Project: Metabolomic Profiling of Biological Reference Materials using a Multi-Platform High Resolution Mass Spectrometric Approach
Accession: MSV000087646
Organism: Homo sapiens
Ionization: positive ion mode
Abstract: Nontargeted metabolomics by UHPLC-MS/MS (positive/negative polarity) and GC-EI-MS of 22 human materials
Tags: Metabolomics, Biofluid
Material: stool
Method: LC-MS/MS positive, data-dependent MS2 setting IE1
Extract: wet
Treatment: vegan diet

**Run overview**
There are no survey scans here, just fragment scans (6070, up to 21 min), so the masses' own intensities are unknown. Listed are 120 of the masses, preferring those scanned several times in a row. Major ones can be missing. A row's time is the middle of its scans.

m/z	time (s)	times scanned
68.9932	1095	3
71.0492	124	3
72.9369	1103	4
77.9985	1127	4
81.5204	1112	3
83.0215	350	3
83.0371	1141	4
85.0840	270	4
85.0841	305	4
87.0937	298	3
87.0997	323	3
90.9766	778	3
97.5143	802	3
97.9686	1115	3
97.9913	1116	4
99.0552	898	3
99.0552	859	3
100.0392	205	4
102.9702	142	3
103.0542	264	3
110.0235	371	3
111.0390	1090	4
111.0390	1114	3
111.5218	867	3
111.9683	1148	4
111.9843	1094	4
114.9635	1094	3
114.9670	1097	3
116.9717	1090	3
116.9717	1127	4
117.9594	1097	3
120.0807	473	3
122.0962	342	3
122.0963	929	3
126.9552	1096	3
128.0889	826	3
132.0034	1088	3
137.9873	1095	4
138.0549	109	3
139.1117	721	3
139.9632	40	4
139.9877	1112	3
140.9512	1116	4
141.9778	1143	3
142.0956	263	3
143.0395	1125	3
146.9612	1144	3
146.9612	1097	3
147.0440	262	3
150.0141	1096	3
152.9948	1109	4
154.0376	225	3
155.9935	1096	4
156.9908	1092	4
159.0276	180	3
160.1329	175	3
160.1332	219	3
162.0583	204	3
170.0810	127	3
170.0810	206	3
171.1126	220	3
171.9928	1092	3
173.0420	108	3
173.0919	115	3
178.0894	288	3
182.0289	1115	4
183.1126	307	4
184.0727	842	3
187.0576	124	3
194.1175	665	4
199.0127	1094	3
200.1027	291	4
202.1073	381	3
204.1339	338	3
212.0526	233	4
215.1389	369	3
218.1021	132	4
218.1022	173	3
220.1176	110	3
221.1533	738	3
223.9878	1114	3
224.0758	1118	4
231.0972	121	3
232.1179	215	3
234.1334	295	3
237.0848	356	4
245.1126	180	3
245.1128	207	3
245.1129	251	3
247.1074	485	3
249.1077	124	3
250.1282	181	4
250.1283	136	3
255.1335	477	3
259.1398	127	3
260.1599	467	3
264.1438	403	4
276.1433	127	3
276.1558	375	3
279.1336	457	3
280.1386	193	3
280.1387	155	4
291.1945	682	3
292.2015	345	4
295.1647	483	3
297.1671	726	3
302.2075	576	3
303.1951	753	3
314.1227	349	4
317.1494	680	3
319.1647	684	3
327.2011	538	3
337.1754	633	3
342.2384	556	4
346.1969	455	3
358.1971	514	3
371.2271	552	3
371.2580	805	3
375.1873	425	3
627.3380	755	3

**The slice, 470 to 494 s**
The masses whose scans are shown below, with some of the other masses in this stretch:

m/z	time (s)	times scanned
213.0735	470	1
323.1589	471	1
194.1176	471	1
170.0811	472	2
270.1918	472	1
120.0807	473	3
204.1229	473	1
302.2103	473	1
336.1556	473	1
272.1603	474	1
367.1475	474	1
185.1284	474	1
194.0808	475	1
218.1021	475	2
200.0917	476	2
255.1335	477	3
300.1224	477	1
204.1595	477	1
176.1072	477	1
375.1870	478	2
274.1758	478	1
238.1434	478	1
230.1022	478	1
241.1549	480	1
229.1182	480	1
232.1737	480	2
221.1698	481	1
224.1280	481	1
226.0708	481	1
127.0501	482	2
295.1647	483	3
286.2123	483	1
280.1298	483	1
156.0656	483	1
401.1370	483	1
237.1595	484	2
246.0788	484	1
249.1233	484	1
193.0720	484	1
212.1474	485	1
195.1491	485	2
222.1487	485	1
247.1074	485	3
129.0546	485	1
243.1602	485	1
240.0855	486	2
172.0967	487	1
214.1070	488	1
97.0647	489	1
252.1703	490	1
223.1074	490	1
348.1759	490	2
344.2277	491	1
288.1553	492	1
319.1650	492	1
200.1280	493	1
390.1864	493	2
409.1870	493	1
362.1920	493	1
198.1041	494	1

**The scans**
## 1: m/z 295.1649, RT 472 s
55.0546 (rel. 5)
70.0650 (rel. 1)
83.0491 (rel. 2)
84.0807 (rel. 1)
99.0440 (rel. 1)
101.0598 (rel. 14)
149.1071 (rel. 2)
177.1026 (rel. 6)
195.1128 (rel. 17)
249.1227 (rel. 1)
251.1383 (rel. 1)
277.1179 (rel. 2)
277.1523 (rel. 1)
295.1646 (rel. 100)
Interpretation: The ion is C15H23N2O4+.
Fragment ions: 55.0546 C4H7+; 70.0650 C4H8N+; 83.0491 C5H7O+; 84.0807 C5H10N+; 99.0440 C5H7O2+ (loss of C10H16N2O2); 101.0598 C5H9O2+ (loss of C10H14N2O2); 149.1071 C9H13N2+ (loss of C6H10O4); 177.1026 C10H13N2O+ (loss of C5H10O3); 195.1128 C10H15N2O2+ (loss of C5H8O2); 249.1227 C13H17N2O3+ (loss of C2H6O); 251.1383 C13H19N2O3+ (loss of C2H4O); 295.1646 precursor

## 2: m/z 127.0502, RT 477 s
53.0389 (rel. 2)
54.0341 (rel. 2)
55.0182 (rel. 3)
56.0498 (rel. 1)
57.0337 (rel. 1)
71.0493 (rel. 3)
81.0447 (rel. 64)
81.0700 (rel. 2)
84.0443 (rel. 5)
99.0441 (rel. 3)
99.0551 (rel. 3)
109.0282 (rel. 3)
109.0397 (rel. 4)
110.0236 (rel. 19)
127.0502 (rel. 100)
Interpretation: The ion is C5H7N2O2+.
Fragment ions: 55.0182 C3H3O+ (loss of C2H4N2O); 71.0493 C4H7O+ (loss of CN2O); 81.0447 C4H5N2+ (loss of CH2O2); 84.0443 C4H6NO+ (loss of HNCO); 99.0551 C4H7N2O+ (loss of CO); 109.0397 C5H5N2O+ (loss of H2O); 110.0236 C5H4NO2+ (loss of NH3); 127.0502 precursor

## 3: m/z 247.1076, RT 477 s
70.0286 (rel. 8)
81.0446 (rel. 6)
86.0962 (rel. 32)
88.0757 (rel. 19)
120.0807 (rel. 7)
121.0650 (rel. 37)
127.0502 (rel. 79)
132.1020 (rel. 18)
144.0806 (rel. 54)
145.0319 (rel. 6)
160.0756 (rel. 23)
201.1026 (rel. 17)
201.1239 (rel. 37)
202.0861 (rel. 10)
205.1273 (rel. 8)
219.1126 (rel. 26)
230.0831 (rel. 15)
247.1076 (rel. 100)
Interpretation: The ion is C13H15N2O3+.
Fragment ions: 70.0286 C3H4NO+ (loss of C10H11NO2); 81.0446 C4H5N2+ (loss of C9H10O3); 88.0757 C4H10NO+ (loss of C9H5NO2); 120.0807 C8H10N+ (loss of C5H5NO3); 121.0650 C8H9O+ (loss of C5H6N2O2); 127.0502 C5H7N2O2+ (loss of C8H8O); 144.0806 C10H10N+ (loss of C3H5NO3); 160.0756 C10H10NO+ (loss of C3H5NO2); 201.1026 C12H13N2O+ (loss of CH2O2); 202.0861 C12H12NO2+ (loss of CH3NO); 219.1126 C12H15N2O2+ (loss of CO); 247.1076 precursor

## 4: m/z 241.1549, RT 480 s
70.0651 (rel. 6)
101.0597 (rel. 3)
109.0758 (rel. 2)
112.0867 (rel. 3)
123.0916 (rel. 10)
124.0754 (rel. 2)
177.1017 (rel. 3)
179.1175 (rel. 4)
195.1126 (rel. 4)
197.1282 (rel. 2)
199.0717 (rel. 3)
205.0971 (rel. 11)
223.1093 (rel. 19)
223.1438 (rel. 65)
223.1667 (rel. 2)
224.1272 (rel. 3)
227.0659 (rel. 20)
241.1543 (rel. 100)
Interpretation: Likely formula C12H20N2O3 ([M+H]+, ion C12H21N2O3+).
Fragment ions: 70.0651 C4H8N+ (loss of C8H13NO3); 101.0597 C5H9O2+ (loss of C7H12N2O); 123.0916 C7H11N2+ (loss of C5H10O3); 177.1017 C10H13N2O+; 179.1175 C10H15N2O+ (loss of C2H6O2); 195.1126 C10H15N2O2+ (loss of C2H6O); 223.1438 C12H19N2O2+ (loss of H2O); 224.1272 C12H18NO3+ (loss of NH3); 241.1543 precursor

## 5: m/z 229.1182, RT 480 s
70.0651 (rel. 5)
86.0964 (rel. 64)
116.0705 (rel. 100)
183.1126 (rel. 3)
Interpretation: Likely formula C10H16N2O4 ([M+H]+, ion C10H17N2O4+).
Fragment ions: 70.0651 C4H8N+ (loss of C6H9NO4); 86.0964 C5H12N+ (loss of C5H5NO4); 116.0705 C5H10NO2+ (loss of C5H7NO2)
Chance of each structure for C10H16N2O4 [M+H]+: Pyroglutamylvaline, CC(C)C(NC(=O)C1CCC(=O)N1)C(=O)O (0.23); Hydroxyprolyl-Proline, O=C(O)C1CCCN1C(=O)C1CC(O)CN1 (0.03); CC(C)C(N)C(=O)N1C(=O)CCC1C(=O)O (0.03); none of these (0.71)

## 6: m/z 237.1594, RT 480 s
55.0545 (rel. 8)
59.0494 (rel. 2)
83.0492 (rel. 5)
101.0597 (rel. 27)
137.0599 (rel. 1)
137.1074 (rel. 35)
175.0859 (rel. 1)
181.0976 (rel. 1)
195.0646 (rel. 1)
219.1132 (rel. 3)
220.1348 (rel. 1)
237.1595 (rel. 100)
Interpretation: The ion is C13H21N2O2+.
Fragment ions: 55.0545 C4H7+ (loss of C9H14N2O2); 59.0494 C3H7O+ (loss of C10H14N2O); 83.0492 C5H7O+ (loss of C8H14N2O); 101.0597 C5H9O2+ (loss of C8H12N2); 137.1074 C8H13N2+ (loss of C5H8O2); 237.1595 precursor

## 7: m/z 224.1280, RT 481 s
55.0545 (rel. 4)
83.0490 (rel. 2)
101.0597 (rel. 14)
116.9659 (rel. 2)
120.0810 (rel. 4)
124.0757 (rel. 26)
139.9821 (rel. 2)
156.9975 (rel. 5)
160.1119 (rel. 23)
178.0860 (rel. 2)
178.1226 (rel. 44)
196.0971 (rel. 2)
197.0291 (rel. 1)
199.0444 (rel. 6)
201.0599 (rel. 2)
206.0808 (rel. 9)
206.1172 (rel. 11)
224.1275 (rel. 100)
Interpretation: Comes out with scan 4, and the two masses fit one molecule, C12H20N2O3, as [M+H]+ there and [M+H-NH3]+ here. The ion is then C12H18NO3+.
Fragment ions: 55.0545 C4H7+ (loss of C8H11NO3); 83.0490 C5H7O+ (loss of C7H11NO2); 101.0597 C5H9O2+ (loss of C7H9NO); 120.0810 C8H10N+ (loss of C4H8O3); 124.0757 C7H10NO+ (loss of C5H8O2); 160.1119 C11H14N+ (loss of CH2O2 + H2O); 178.0860 C10H12NO2+ (loss of C2H6O); 178.1226 C11H16NO+ (loss of CH2O2); 196.0971 C10H14NO3+ (loss of C2H4); 206.1172 C12H16NO2+ (loss of H2O); 224.1275 precursor

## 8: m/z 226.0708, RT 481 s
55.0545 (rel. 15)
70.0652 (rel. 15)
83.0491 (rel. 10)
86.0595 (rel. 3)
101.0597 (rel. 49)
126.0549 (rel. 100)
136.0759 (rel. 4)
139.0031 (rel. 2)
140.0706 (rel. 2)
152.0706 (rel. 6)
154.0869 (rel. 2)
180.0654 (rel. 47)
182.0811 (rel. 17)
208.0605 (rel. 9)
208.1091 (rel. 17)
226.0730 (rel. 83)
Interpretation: Likely formula C10H11NO5 ([M+H]+, ion C10H12NO5+).
Fragment ions: 55.0545 C4H7+ (loss of C6H5NO5); 70.0652 C4H8N+ (loss of C6H4O5); 83.0491 C5H7O+ (loss of C5H5NO4); 101.0597 C5H9O2+ (loss of C5H3NO3); 126.0549 C6H8NO2+ (loss of C4H4O3); 136.0759 C8H10NO+ (loss of C2H2O4); 152.0706 C8H10NO2+ (loss of C2H2O3); 180.0654 C9H10NO3+ (loss of CH2O2); 182.0811 C9H12NO3+ (loss of CO2); 208.0605 C10H10NO4+ (loss of H2O); 226.0730 precursor

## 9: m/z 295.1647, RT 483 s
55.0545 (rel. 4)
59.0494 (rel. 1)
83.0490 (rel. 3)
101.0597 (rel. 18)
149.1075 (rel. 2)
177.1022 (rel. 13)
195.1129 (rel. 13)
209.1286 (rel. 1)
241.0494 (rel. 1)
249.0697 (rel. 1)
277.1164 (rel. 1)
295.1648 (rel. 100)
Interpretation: The ion is C15H23N2O4+.
Fragment ions: 55.0545 C4H7+; 59.0494 C3H7O+; 83.0490 C5H7O+; 101.0597 C5H9O2+ (loss of C10H14N2O2); 149.1075 C9H13N2+ (loss of C6H10O4); 177.1022 C10H13N2O+ (loss of C5H10O3); 195.1129 C10H15N2O2+ (loss of C5H8O2); 295.1648 precursor

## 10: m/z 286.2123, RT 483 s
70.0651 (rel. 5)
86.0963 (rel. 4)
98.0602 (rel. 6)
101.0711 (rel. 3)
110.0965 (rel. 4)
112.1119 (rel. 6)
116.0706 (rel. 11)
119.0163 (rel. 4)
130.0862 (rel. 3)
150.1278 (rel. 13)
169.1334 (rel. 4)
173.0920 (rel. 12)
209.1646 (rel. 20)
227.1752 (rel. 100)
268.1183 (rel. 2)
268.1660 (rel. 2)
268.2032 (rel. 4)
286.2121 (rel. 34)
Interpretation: Ion formula probably C14H28N3O3+.
Fragment ions: 70.0651 C4H8N+; 98.0602 C5H8NO+ (loss of C9H20N2O2); 110.0965 C7H12N+ (loss of C7H16N2O3); 112.1119 C7H14N+ (loss of C7H14N2O3); 116.0706 C5H10NO2+ (loss of C9H18N2O); 150.1278 C10H16N+ (loss of C4H12N2O3); 169.1334 C9H17N2O+ (loss of C5H11NO2); 173.0920 C7H13N2O3+ (loss of C7H15N); 209.1646 C12H21N2O+ (loss of C2H7NO2); 227.1752 C12H23N2O2+ (loss of C2H5NO); 286.2121 precursor

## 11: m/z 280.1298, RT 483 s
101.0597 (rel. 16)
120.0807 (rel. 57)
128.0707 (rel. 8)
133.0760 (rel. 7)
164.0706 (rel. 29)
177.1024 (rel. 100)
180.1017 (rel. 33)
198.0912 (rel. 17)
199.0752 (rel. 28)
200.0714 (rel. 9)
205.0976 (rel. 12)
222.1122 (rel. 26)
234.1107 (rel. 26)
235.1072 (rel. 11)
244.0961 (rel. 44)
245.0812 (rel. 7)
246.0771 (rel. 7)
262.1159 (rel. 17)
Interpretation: Likely formula C13H17N3O4 ([M+H]+, ion C13H18N3O4+). This scan alone may not settle the call.
Fragment ions: 101.0597 C5H9O2+ (loss of C8H9N3O2); 120.0807 C8H10N+ (loss of C5H8N2O4); 128.0707 C6H10NO2+ (loss of C7H8N2O2); 133.0760 C8H9N2+ (loss of C5H9NO4); 164.0706 C9H10NO2+ (loss of C4H8N2O2); 177.1024 C10H13N2O+ (loss of C3H5NO3); 180.1017 C10H14NO2+ (loss of C3H4N2O2); 200.0714 C12H10NO2+; 205.0976 C11H13N2O2+ (loss of C2H5NO2); 222.1122 C12H16NO3+ (loss of CH2N2O); 235.1072 C12H15N2O3+ (loss of CH3NO)
Chance of each structure for C13H17N3O4 [M+H]+: Gly-Phe-Gly, NCC(=O)NC(Cc1ccccc1)C(=O)NCC(=O)O (0.12); Gly-Gly-Phe, NCC(=O)NCC(=O)NC(Cc1ccccc1)C(=O)O (0.05); Phe-Gly-Gly, NC(Cc1ccccc1)C(=O)NCC(=O)NCC(=O)O (0.04); none of these (0.79)

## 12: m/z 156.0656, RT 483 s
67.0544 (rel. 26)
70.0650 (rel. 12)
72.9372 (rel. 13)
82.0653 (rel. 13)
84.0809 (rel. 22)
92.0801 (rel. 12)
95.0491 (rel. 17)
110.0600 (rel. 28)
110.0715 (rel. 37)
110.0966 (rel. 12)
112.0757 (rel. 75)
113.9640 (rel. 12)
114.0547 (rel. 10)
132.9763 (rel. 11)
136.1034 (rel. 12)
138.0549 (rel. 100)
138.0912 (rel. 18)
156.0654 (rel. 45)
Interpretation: Likely formula C7H9NO3 ([M+H]+, ion C7H10NO3+).
Fragment ions: 67.0544 C5H7+ (loss of C2H3NO3); 70.0650 C4H8N+ (loss of C3H2O3); 82.0653 C5H8N+ (loss of C2H2O3); 84.0809 C5H10N+ (loss of C2O3); 95.0491 C6H7O+ (loss of CH3NO2); 110.0600 C6H8NO+ (loss of CH2O2); 112.0757 C6H10NO+ (loss of CO2); 114.0547 C5H8NO2+ (loss of C2H2O); 138.0549 C7H8NO2+ (loss of H2O); 156.0654 precursor

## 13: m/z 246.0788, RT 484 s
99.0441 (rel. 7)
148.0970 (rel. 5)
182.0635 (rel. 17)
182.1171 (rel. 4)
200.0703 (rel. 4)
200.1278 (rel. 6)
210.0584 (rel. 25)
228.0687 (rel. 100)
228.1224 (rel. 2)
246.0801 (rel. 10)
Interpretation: Likely formula C10H15NO4S ([M+H]+, ion C10H16NO4S+).
Fragment ions: 99.0441 C5H7O2+ (loss of C5H9NO2S); 148.0970 C6H14NO3+ (loss of C4H2OS); 182.0635 C9H12NOS+ (loss of CH2O2 + H2O); 210.0584 C10H12NO2S+ (loss of 2 H2O); 228.0687 C10H14NO3S+ (loss of H2O); 246.0801 precursor
Chance of each structure for C10H15NO4S [M+H]+: O=C(O)CCCCC1SCC2NC(=O)OC21 (0.17); O=C(O)CCCCC(=O)NC1CCSC1=O (in silico) (0.05); none of these (0.78)

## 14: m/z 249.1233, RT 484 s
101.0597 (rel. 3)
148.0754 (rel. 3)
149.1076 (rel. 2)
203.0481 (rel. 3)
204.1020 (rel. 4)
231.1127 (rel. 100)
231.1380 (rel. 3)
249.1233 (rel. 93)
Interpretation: Ion formula probably C13H17N2O3+.
Fragment ions: 231.1127 C13H15N2O2+ (loss of H2O); 249.1233 precursor

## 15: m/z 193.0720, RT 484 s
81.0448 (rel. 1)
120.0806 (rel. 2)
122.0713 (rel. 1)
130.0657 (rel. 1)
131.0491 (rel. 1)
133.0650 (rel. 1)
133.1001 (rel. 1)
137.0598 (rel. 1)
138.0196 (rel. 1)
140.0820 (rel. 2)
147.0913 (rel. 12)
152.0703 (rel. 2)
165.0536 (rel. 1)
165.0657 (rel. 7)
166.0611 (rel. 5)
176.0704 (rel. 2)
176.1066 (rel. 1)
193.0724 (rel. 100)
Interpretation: Ion formula probably C8H9N4O2+. The call may need more than this one scan.

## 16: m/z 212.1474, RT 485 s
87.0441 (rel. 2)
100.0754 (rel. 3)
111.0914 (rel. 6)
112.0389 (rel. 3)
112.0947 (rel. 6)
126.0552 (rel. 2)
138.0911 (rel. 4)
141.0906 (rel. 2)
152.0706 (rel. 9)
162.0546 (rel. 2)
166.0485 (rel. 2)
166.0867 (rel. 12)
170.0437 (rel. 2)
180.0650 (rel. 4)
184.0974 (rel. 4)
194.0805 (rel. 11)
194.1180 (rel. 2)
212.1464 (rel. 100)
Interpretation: No confident match or formula.

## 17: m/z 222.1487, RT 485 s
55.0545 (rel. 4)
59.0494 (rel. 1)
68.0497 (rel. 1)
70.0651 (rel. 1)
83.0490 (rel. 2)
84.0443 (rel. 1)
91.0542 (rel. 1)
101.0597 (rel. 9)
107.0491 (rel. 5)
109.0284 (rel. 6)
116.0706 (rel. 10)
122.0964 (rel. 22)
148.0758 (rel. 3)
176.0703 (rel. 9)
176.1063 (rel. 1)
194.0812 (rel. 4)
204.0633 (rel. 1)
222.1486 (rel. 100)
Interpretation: The ion is C13H20NO2+.
Fragment ions: 55.0545 C4H7+ (loss of C9H13NO2); 68.0497 C4H6N+ (loss of C9H14O2); 70.0651 C4H8N+ (loss of C9H12O2); 83.0490 C5H7O+ (loss of C8H13NO); 101.0597 C5H9O2+ (loss of C8H11N); 107.0491 C7H7O+ (loss of C6H13NO); 109.0284 C6H5O2+ (loss of C7H15N); 116.0706 C5H10NO2+ (loss of C8H10); 122.0964 C8H12N+ (loss of C5H8O2); 148.0758 C9H10NO+ (loss of C4H10O); 222.1486 precursor

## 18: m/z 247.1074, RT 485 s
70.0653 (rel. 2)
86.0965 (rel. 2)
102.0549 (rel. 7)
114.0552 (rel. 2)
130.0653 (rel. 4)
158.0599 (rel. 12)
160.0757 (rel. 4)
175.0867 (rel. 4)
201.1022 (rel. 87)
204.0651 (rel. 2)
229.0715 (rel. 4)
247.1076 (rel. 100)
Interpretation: Likely formula C13H14N2O3 ([M+H]+, ion C13H15N2O3+). Likely class: Carboxylic acids and derivatives.
Fragment ions: 102.0549 C4H8NO2+ (loss of C9H7NO); 130.0653 C9H8N+ (loss of C4H7NO3); 158.0599 C10H8NO+ (loss of C3H7NO2); 160.0757 C10H10NO+ (loss of C3H5NO2); 175.0867 C10H11N2O+ (loss of C3H4O2); 201.1022 C12H13N2O+ (loss of CH2O2); 247.1076 precursor

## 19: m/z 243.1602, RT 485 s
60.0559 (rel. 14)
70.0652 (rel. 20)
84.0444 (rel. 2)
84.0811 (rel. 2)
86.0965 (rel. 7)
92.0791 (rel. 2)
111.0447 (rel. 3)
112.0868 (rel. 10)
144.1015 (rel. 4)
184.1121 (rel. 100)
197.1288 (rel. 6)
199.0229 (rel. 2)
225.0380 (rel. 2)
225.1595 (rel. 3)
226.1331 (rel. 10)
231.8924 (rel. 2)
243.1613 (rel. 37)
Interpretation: The ion is C14H19N4+.
Fragment ions: 70.0652 C4H8N+ (loss of C10H11N3); 86.0965 C5H12N+ (loss of C9H7N3); 112.0868 C5H10N3+ (loss of C9H9N); 184.1121 C13H14N+ (loss of CH5N3); 226.1331 C14H16N3+ (loss of NH3); 243.1613 precursor

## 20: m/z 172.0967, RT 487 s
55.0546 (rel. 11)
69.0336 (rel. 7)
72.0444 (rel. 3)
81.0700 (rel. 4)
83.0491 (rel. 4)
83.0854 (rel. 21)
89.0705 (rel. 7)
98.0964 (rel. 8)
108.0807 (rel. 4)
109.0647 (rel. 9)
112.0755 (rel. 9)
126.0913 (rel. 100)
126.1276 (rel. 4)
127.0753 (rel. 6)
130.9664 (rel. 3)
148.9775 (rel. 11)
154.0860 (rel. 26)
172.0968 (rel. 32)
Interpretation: The ion is C8H14NO3+.
Fragment ions: 55.0546 C4H7+ (loss of C4H7NO3); 69.0336 C4H5O+ (loss of C4H9NO2); 83.0854 C6H11+ (loss of C2H3NO3); 98.0964 C6H12N+ (loss of C2H2O3); 109.0647 C7H9O+ (loss of CH5NO2); 112.0755 C6H10NO+ (loss of C2H4O2); 126.0913 C7H12NO+ (loss of CH2O2); 127.0753 C7H11O2+ (loss of CH3NO); 154.0860 C8H12NO2+ (loss of H2O); 172.0968 precursor

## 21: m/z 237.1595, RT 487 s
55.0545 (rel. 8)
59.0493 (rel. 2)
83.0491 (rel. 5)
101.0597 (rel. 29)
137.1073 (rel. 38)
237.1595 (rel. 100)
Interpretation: The ion is C13H21N2O2+.
Fragment ions: 55.0545 C4H7+ (loss of C9H14N2O2); 59.0493 C3H7O+ (loss of C10H14N2O); 83.0491 C5H7O+ (loss of C8H14N2O); 101.0597 C5H9O2+ (loss of C8H12N2); 137.1073 C8H13N2+ (loss of C5H8O2); 237.1595 precursor

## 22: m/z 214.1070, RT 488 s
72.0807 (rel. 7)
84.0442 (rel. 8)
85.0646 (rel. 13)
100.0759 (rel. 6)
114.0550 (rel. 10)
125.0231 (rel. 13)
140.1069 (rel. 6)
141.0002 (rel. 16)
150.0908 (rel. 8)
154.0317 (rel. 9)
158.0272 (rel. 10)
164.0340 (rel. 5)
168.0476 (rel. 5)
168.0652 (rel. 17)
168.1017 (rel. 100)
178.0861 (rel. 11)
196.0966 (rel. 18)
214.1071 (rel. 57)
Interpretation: Likely formula C10H15NO4 ([M+H]+, ion C10H16NO4+).
Fragment ions: 72.0807 C4H10N+ (loss of C6H6O4); 84.0442 C4H6NO+ (loss of C6H10O3); 85.0646 C5H9O+ (loss of C5H7NO3); 100.0759 C5H10NO+ (loss of C5H6O3); 114.0550 C5H8NO2+ (loss of C5H8O2); 125.0231 C6H5O3+ (loss of C4H11NO); 140.1069 C8H14NO+ (loss of C2H2O3); 150.0908 C9H12NO+ (loss of CH2O2 + H2O); 168.0652 C8H10NO3+ (loss of C2H6O); 168.1017 C9H14NO2+ (loss of CH2O2); 178.0861 C10H12NO2+ (loss of 2 H2O); 196.0966 C10H14NO3+ (loss of H2O); 214.1071 precursor

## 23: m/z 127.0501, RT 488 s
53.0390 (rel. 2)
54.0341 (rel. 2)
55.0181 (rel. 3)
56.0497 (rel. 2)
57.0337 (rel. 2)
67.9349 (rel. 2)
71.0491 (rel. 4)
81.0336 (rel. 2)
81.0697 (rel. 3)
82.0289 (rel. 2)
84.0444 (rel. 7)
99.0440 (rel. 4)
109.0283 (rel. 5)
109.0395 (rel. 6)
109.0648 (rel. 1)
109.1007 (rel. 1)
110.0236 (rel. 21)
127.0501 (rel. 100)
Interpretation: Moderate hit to Thymine, Cc1cnc(O)nc1O; C5H6N2O2 as [M+H]+. The formula is firmer than the structure. (Diazines).
Fragment ions: 54.0341 C3H4N+ (loss of C2H3NO2); 56.0497 C3H6N+ (loss of C2HNO2); 82.0289 C4H4NO+ (loss of CH3NO); 84.0444 C4H6NO+ (loss of HNCO); 109.0395 C5H5N2O+ (loss of H2O); 110.0236 C5H4NO2+ (loss of NH3); 127.0501 precursor

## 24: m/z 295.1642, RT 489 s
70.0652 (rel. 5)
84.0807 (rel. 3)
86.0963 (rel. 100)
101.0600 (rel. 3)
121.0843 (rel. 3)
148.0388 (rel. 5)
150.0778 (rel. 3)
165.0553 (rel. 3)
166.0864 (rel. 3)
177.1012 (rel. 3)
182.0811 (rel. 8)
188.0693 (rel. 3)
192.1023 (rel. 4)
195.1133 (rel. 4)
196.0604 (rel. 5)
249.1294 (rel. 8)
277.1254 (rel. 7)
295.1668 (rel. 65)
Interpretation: Tentatively H-Leu-Tyr-OH, CC(C)CC(N)C(=O)NC(Cc1ccc(O)cc1)C(=O)O or a related isomer (C15H22N2O4, [M+H]+).
Fragment ions: 70.0652 C4H8N+; 86.0963 C5H12N+; 148.0388 C8H6NO2+ (loss of C7H17NO2); 182.0811 C9H12NO3+ (loss of C6H11NO); 195.1133 C10H15N2O2+ (loss of C5H8O2); 196.0604 C9H10NO4+ (loss of C6H13N); 295.1668 precursor

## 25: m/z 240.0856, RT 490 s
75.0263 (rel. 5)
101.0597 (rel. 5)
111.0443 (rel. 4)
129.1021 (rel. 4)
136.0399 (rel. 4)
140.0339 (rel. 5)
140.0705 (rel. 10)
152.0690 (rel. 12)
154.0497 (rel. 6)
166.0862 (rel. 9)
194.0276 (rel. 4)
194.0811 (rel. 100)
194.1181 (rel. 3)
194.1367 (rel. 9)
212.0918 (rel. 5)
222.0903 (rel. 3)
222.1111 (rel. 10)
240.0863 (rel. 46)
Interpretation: Ion formula probably C11H14NO5+. This ion alone may not settle the call.
Fragment ions: 101.0597 C5H9O2+ (loss of C6H5NO3); 111.0443 C6H7O2+ (loss of C5H7NO3); 140.0339 C6H6NO3+ (loss of C5H8O2); 140.0705 C7H10NO2+ (loss of C4H4O3); 154.0497 C7H8NO3+ (loss of C4H6O2); 166.0862 C9H12NO2+ (loss of C2H2O3); 194.0811 C10H12NO3+ (loss of CH2O2); 212.0918 C10H14NO4+ (loss of CO); 240.0863 precursor

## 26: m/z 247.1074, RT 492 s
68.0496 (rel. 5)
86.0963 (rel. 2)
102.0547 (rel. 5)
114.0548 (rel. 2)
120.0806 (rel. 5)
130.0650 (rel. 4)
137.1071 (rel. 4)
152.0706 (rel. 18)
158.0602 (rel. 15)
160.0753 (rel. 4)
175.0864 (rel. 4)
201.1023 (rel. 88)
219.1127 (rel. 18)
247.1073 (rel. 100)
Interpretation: Likely formula C13H14N2O3 ([M+H]+, ion C13H15N2O3+). Likely class: Carboxylic acids and derivatives.
Fragment ions: 68.0496 C4H6N+ (loss of C9H9NO3); 102.0547 C4H8NO2+ (loss of C9H7NO); 120.0806 C8H10N+ (loss of C5H5NO3); 130.0650 C9H8N+ (loss of C4H7NO3); 152.0706 C8H10NO2+ (loss of C5H5NO); 158.0602 C10H8NO+ (loss of C3H7NO2); 160.0753 C10H10NO+ (loss of C3H5NO2); 175.0864 C10H11N2O+ (loss of C3H4O2); 201.1023 C12H13N2O+ (loss of CH2O2); 219.1127 C12H15N2O2+ (loss of CO); 247.1073 precursor

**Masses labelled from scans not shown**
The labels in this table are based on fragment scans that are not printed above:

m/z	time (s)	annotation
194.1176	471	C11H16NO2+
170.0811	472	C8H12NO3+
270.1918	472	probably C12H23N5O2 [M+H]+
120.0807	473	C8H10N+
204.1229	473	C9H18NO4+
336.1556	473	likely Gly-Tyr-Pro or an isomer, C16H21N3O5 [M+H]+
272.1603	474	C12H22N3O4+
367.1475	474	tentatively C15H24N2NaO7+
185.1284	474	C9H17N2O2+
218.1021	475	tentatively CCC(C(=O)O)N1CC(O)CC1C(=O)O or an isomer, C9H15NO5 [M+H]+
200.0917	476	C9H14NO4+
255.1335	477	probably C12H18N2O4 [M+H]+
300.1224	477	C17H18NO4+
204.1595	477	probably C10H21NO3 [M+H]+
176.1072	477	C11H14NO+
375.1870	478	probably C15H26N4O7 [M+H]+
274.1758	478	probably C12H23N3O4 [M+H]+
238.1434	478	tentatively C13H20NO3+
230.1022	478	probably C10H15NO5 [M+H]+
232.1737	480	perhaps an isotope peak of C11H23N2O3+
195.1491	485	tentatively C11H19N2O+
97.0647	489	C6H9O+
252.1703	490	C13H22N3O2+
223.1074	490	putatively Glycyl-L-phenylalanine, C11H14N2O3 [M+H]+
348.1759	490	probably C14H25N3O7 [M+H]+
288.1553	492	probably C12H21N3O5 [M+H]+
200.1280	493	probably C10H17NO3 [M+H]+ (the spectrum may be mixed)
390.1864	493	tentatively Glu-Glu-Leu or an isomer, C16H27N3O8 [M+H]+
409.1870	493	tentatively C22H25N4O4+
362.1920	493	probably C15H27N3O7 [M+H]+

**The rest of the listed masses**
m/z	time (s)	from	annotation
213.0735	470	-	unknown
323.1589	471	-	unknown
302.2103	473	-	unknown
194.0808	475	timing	probably [M+H-2H2O]+ of the molecule that gives 230.1022 (C10H15NO5)
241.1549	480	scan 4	probably C12H20N2O3 [M+H]+
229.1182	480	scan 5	probably C10H16N2O4 [M+H]+
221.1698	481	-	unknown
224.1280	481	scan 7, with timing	probably [M+H-NH3]+ of the molecule that gives 241.1549 (C12H20N2O3)
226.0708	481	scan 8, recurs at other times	probably C10H11NO5 [M+H]+ (perhaps background, or a peak's tail)
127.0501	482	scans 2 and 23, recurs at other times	tentatively Thymine or an isomer, C5H6N2O2 [M+H]+ (perhaps background, or a peak's tail)
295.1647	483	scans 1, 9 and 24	tentatively H-Leu-Tyr-OH or an isomer, C15H22N2O4 [M+H]+
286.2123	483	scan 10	tentatively C14H28N3O3+
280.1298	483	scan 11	probably C13H17N3O4 [M+H]+
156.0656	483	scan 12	probably C7H9NO3 [M+H]+
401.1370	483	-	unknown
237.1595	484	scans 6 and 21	C13H21N2O2+
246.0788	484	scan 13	probably C10H15NO4S [M+H]+
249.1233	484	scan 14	tentatively C13H17N2O3+
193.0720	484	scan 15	tentatively C8H9N4O2+
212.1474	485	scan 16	unknown
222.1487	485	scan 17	C13H20NO2+
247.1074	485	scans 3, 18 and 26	probably C13H14N2O3 [M+H]+
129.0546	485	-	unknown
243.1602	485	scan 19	C14H19N4+
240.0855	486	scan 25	tentatively C11H14NO5+
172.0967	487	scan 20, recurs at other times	C8H14NO3+ (perhaps background, or a peak's tail)
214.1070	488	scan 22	probably C10H15NO4 [M+H]+
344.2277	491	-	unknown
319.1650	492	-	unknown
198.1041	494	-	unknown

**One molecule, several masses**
- At 478 s, 2 masses probably come from one molecule, C10H15NO5: 230.1022 [M+H]+ and 194.0808 [M+H-2H2O]+.
- At 480 s, 2 masses probably come from one molecule, C12H20N2O3: 241.1549 [M+H]+ and 224.1280 [M+H-NH3]+.